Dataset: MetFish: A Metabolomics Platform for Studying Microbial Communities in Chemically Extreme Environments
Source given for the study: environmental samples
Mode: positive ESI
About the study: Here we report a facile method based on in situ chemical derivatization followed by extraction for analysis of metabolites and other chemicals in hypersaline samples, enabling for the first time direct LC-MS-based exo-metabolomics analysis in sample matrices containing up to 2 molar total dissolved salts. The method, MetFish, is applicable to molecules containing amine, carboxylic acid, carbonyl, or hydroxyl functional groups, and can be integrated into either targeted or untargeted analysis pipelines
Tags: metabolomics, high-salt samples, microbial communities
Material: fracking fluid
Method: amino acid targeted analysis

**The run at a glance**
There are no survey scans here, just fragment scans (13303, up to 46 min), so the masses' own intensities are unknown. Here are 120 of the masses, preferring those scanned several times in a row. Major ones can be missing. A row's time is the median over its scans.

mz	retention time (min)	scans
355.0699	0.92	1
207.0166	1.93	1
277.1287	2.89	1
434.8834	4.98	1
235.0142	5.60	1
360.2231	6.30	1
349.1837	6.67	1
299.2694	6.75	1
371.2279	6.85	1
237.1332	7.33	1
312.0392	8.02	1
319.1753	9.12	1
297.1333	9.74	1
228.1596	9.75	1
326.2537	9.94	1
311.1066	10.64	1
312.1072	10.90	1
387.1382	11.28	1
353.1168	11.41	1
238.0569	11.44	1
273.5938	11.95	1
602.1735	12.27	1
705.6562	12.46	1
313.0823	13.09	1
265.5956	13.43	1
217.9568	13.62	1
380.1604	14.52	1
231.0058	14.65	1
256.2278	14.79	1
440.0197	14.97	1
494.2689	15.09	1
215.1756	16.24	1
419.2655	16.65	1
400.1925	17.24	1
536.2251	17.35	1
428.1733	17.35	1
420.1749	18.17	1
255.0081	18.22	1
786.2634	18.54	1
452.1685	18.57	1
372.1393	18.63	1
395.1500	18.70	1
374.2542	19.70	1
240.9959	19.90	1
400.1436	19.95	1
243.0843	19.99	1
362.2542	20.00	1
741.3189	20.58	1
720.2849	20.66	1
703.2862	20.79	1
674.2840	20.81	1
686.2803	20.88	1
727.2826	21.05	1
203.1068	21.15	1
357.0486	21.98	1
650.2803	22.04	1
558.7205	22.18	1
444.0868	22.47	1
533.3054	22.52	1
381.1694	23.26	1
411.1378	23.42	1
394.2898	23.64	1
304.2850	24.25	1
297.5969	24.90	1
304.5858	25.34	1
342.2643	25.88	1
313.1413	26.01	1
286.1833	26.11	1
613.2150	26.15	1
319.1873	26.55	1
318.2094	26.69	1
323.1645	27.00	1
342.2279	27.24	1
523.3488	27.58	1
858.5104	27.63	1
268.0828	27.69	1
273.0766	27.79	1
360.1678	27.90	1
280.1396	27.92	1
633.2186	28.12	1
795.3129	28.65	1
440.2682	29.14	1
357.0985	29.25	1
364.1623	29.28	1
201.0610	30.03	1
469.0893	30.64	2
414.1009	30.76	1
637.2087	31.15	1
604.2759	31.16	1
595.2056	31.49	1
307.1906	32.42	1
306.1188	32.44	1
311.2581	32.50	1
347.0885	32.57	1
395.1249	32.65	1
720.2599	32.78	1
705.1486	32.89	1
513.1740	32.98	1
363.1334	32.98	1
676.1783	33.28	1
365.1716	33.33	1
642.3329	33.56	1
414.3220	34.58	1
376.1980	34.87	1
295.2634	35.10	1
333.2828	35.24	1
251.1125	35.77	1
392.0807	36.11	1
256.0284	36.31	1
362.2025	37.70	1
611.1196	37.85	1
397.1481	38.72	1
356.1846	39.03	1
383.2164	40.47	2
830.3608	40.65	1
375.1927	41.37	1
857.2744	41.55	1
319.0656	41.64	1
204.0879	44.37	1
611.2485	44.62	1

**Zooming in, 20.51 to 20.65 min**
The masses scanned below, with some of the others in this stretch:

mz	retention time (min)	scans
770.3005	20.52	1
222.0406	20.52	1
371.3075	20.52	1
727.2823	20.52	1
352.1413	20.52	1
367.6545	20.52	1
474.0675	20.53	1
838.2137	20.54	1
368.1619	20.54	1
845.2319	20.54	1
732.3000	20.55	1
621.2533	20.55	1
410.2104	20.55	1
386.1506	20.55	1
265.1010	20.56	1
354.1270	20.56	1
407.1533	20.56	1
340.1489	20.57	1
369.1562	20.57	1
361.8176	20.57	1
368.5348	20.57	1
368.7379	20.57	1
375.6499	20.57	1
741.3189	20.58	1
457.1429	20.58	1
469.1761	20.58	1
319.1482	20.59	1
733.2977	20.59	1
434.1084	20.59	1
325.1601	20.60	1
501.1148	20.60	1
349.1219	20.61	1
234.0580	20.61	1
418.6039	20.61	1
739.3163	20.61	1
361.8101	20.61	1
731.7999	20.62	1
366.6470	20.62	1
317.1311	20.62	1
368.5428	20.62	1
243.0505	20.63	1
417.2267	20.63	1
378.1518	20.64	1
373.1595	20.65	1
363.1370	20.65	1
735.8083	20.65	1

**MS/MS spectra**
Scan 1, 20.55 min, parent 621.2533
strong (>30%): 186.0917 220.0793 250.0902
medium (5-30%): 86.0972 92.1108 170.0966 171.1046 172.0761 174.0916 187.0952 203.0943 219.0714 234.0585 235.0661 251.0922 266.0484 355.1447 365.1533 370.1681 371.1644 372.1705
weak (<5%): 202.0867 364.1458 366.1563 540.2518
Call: By mass alone: 86.0972 C5H12N+.

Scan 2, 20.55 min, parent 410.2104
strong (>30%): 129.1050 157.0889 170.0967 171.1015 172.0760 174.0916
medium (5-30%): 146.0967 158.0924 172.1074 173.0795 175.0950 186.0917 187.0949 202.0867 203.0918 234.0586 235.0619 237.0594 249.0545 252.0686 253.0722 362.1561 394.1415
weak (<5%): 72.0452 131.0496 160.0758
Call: By mass alone: 146.0967 C10H12N+.

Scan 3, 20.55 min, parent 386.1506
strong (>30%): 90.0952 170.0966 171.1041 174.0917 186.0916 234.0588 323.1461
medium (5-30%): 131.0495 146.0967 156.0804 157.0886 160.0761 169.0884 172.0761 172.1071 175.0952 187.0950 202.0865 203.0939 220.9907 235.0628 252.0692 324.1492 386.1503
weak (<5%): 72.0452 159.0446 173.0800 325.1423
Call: By mass alone: 146.0967 C10H12N+.

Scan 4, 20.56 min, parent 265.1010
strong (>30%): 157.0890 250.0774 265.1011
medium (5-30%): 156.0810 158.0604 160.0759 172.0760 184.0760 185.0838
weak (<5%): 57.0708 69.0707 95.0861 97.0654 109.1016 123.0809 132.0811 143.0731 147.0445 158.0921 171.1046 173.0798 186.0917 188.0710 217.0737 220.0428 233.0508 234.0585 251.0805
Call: Ion C13H17N2O2S+, likely [M+H]+ of C13H16N2O2S; structure open. Class: Naphthalenes.
Peak formulas, by exact mass:
- 57.0708 C4H9+
- 69.0707 C5H9+
- 95.0861 C7H11+
- 97.0654 C6H9O+
- 109.1016 C8H13+
- 123.0809 C8H11O+
- 132.0811 C9H10N+
- 143.0731 C10H9N+•
- 147.0445 C9H7O2+
- 156.0810 C11H10N+
- 157.0890 C11H11N+•
- 158.0604 C10H8NO+
- 160.0759 C10H10NO+
- 172.0760 C11H10NO+
- 184.0760 C12H10NO+
- 185.0838 C12H11NO+•
- 186.0917 C12H12NO+
- 188.0710 C11H10NO2+
- 220.0428 C11H10NO2S+
- 250.0774 C12H14N2O2S+•
- 265.1011 C13H17N2O2S+ precursor

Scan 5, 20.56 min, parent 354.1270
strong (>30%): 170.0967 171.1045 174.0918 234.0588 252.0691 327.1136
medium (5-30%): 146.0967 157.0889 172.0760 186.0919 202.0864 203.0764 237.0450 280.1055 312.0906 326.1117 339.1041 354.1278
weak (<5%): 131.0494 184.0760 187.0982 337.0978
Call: By mass alone: 146.0967 C10H12N+.

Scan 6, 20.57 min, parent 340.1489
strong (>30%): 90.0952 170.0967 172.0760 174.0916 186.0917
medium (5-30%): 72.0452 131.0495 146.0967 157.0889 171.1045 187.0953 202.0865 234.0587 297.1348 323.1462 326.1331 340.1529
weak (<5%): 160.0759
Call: By mass alone: 146.0967 C10H12N+, 72.0452 C3H6NO+.

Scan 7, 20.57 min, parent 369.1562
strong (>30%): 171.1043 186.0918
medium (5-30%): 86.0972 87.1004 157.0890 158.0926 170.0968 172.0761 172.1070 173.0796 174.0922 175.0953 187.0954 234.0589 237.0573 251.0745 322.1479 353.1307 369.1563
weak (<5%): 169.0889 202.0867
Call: Ion C19H21N4O4+, likely [M+H]+ of C19H20N4O4; structure open.
Peak formulas, by exact mass:
- 86.0972 C5H12N+
- 158.0926 C6H12N3O2+
- 172.0761 C11H10NO+
- 186.0918 C12H12NO+
- 202.0867 C12H12NO2+
- 369.1563 C19H21N4O4+ precursor

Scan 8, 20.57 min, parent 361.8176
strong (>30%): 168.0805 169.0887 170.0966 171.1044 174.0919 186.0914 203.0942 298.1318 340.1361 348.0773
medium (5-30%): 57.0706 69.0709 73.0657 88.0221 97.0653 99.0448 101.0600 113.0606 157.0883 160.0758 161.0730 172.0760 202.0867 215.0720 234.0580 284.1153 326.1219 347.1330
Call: By mass alone: 113.0606 C6H9O2+, 101.0600 C5H9O2+, 99.0448 C5H7O2+, 97.0653 C6H9O+, 73.0657 C4H9O+, 69.0709 C5H9+, 57.0706 C4H9+.

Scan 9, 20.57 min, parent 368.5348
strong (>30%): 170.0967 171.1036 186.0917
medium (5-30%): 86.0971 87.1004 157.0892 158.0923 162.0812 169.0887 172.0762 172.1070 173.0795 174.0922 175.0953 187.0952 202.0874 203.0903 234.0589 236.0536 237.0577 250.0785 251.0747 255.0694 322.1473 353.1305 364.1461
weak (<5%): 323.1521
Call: By mass alone: 86.0971 C5H12N+. Commonly read as 86.0971 (leucine or isoleucine immonium), though other structures fit.

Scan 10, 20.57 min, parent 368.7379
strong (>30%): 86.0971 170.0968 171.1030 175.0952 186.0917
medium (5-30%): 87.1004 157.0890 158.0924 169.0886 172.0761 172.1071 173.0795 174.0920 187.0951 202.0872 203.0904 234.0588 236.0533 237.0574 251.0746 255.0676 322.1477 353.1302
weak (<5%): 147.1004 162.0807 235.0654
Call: By mass alone: 86.0971 C5H12N+. Commonly read as 86.0971 (leucine or isoleucine immonium), though other structures fit.

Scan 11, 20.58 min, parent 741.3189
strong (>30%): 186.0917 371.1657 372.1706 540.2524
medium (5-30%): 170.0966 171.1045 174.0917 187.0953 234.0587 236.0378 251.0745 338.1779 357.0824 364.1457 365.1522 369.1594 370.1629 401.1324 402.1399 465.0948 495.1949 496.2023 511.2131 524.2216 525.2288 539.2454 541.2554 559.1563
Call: The ion at 371.1657 would be the monomer if this is a proton-bound dimer.

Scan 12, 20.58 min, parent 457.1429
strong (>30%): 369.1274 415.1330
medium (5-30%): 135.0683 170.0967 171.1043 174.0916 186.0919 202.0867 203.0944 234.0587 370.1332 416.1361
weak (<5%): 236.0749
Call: Ion formula probably C23H25N2O6S+.
Chance of each structure for C23H24N2O6S [M+H]+:
- 0.15 CC(=O)NC(Cc1ccc(OS(=O)(=O)c2cccc3c(N(C)C)cccc23)cc1)C(=O)O
- 0.85 none of these
Peak formulas, by exact mass:
- 186.0919 C12H12NO+
- 202.0867 C12H12NO2+
- 234.0587 C12H12NO2S+
- 236.0749 C12H14NO2S+
- 369.1274 C20H21N2O3S+
- 415.1330 C21H23N2O5S+

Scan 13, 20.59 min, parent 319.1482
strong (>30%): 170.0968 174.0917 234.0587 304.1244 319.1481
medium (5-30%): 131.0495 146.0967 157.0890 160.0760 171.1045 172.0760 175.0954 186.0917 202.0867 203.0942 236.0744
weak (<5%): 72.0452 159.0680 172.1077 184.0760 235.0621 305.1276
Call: Candidate ion formulas, none certain: C17H23N2O2S+ 0.65. If right, neutral C17H22N2O2S, [M+H]+. If C17H23N2O2S+: fragment formulas: 236.0744 C12H14NO2S+, 234.0587 C12H12NO2S+, 202.0867 C12H12NO2+, 186.0917 C12H12NO+, 184.0760 C12H10NO+, 172.0760 C11H10NO+, 160.0760 C10H10NO+, 146.0967 C10H12N+, 131.0495 C9H7O+, 72.0452 C3H6NO+.

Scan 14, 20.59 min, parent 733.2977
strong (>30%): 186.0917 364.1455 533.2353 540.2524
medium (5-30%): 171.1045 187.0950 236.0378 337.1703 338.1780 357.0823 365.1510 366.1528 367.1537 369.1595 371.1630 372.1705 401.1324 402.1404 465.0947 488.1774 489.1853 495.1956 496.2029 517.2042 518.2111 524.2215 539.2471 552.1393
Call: No annotation.

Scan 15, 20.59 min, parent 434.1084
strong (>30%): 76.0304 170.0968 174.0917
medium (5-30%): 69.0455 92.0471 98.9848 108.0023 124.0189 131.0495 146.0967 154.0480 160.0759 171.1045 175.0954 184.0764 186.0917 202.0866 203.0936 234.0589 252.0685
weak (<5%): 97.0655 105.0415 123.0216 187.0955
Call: By mass alone: 146.0967 C10H12N+, 69.0455 C3H5N2+.

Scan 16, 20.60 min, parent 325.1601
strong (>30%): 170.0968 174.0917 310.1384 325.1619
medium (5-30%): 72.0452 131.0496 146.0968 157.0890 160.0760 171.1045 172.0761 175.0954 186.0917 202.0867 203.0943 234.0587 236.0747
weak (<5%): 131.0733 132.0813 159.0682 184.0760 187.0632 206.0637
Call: By mass alone: 146.0968 C10H12N+, 72.0452 C3H6NO+.

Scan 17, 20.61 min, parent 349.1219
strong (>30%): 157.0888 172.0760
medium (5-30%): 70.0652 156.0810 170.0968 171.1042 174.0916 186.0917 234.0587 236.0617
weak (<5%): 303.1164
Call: [M+H]+ of C17H20N2O4S; a weak lead is CN(C)c1cccc2c(S(=O)(=O)N3CCCC3C(=O)O)cccc12 or something close to it. Class: Naphthalenes.
Chance of each structure for C17H20N2O4S [M+H]+:
- 0.34 CN(C)c1cccc2c(S(=O)(=O)N3CCCC3C(=O)O)cccc12
- 0.66 none of these
Peak formulas, by exact mass:
- 70.0652 C4H8N+
- 156.0810 C11H10N+
- 157.0888 C11H11N+•
- 172.0760 C11H10NO+
- 186.0917 C12H12NO+
- 234.0587 C12H12NO2S+
- 236.0617 C11H12N2O2S+•

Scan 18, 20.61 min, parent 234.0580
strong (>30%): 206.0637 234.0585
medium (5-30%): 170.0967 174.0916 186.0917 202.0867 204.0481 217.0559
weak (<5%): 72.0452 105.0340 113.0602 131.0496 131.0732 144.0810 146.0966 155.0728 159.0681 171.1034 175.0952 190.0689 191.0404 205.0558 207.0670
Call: Ion formula probably C12H12NO2S+. Possibly formed in the source.
Peak formulas, by exact mass:
- 72.0452 C3H6NO+
- 105.0340 C7H5O+
- 113.0602 C6H9O2+
- 131.0496 C9H7O+
- 144.0810 C10H10N+
- 146.0966 C10H12N+
- 186.0917 C12H12NO+
- 190.0689 C11H12NS+
- 202.0867 C12H12NO2+
- 204.0481 C11H10NOS+
- 206.0637 C11H12NOS+
- 217.0559 C12H11NOS+•
- 234.0585 C12H12NO2S+ precursor

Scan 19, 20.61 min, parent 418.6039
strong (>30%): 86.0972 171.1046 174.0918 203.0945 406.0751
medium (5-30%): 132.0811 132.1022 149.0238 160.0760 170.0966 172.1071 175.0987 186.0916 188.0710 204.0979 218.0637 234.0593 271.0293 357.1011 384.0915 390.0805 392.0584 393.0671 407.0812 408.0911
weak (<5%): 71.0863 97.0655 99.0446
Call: By mass alone: 132.0811 C9H10N+, 86.0972 C5H12N+. Commonly read as 86.0972 (leucine or isoleucine immonium), though other structures fit.

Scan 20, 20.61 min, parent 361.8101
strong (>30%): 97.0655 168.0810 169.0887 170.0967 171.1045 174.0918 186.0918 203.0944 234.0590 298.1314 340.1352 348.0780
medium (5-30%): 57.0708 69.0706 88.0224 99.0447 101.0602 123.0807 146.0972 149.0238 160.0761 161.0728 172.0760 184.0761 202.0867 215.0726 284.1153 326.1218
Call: By mass alone: 146.0972 C10H12N+, 101.0602 C5H9O2+, 99.0447 C5H7O2+, 97.0655 C6H9O+, 69.0706 C5H9+, 57.0708 C4H9+.

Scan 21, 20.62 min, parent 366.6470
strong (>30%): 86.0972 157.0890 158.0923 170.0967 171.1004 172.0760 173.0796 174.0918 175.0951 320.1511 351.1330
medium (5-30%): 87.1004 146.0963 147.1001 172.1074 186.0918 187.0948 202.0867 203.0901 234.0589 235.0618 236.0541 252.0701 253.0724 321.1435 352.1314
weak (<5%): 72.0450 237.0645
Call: By mass alone: 86.0972 C5H12N+.

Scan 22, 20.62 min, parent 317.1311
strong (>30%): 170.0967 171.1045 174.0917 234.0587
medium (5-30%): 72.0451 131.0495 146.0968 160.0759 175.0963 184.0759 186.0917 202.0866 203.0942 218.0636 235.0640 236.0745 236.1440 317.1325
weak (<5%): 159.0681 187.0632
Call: Ion C17H21N2O2S+, likely [M+H]+ of C17H20N2O2S; structure open. Class: Naphthalenes.
Peak formulas, by exact mass:
- 72.0451 C3H6NO+
- 131.0495 C9H7O+
- 146.0968 C10H12N+
- 160.0759 C10H10NO+
- 184.0759 C12H10NO+
- 186.0917 C12H12NO+
- 202.0866 C12H12NO2+
- 203.0942 C12H13NO2+•
- 218.0636 C12H12NOS+
- 234.0587 C12H12NO2S+
- 236.0745 C12H14NO2S+
- 236.1440 C17H18N+
- 317.1325 C17H21N2O2S+ precursor

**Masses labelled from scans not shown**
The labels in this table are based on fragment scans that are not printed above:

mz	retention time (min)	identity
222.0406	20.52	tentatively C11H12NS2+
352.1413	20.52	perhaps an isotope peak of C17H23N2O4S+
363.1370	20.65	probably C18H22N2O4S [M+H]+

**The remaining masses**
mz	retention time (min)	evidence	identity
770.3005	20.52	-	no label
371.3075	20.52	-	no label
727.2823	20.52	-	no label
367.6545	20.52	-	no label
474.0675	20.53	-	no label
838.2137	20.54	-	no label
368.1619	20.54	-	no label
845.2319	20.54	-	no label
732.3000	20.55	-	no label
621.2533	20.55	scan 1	no label
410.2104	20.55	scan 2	no label
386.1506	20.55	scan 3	no label
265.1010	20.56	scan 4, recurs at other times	probably C13H16N2O2S [M+H]+ (perhaps background, or a peak's tail)
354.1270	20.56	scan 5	no label
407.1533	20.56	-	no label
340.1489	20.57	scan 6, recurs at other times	no label (perhaps background, or a peak's tail)
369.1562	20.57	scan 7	probably C19H20N4O4 [M+H]+
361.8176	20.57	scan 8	no label
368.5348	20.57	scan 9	no label
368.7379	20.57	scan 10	no label
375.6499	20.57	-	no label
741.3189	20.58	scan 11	no label
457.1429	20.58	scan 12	tentatively C23H25N2O6S+
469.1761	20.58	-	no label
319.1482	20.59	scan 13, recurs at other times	no label (perhaps background, or a peak's tail)
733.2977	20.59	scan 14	no label
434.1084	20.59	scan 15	no label
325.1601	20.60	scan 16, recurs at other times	no label (perhaps background, or a peak's tail)
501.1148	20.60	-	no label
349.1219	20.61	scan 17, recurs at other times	tentatively CN(C)c1cccc2c(S(=O)(=O)N3CCCC3C(=O)O)cccc12 or an isomer, C17H20N2O4S [M+H]+ (perhaps background, or a peak's tail)
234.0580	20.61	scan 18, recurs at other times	tentatively C12H12NO2S+ (perhaps background, or a peak's tail)
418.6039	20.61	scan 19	no label
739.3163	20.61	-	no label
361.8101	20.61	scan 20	no label
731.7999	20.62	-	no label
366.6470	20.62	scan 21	no label
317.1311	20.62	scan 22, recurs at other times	probably C17H20N2O2S [M+H]+ (perhaps background, or a peak's tail)
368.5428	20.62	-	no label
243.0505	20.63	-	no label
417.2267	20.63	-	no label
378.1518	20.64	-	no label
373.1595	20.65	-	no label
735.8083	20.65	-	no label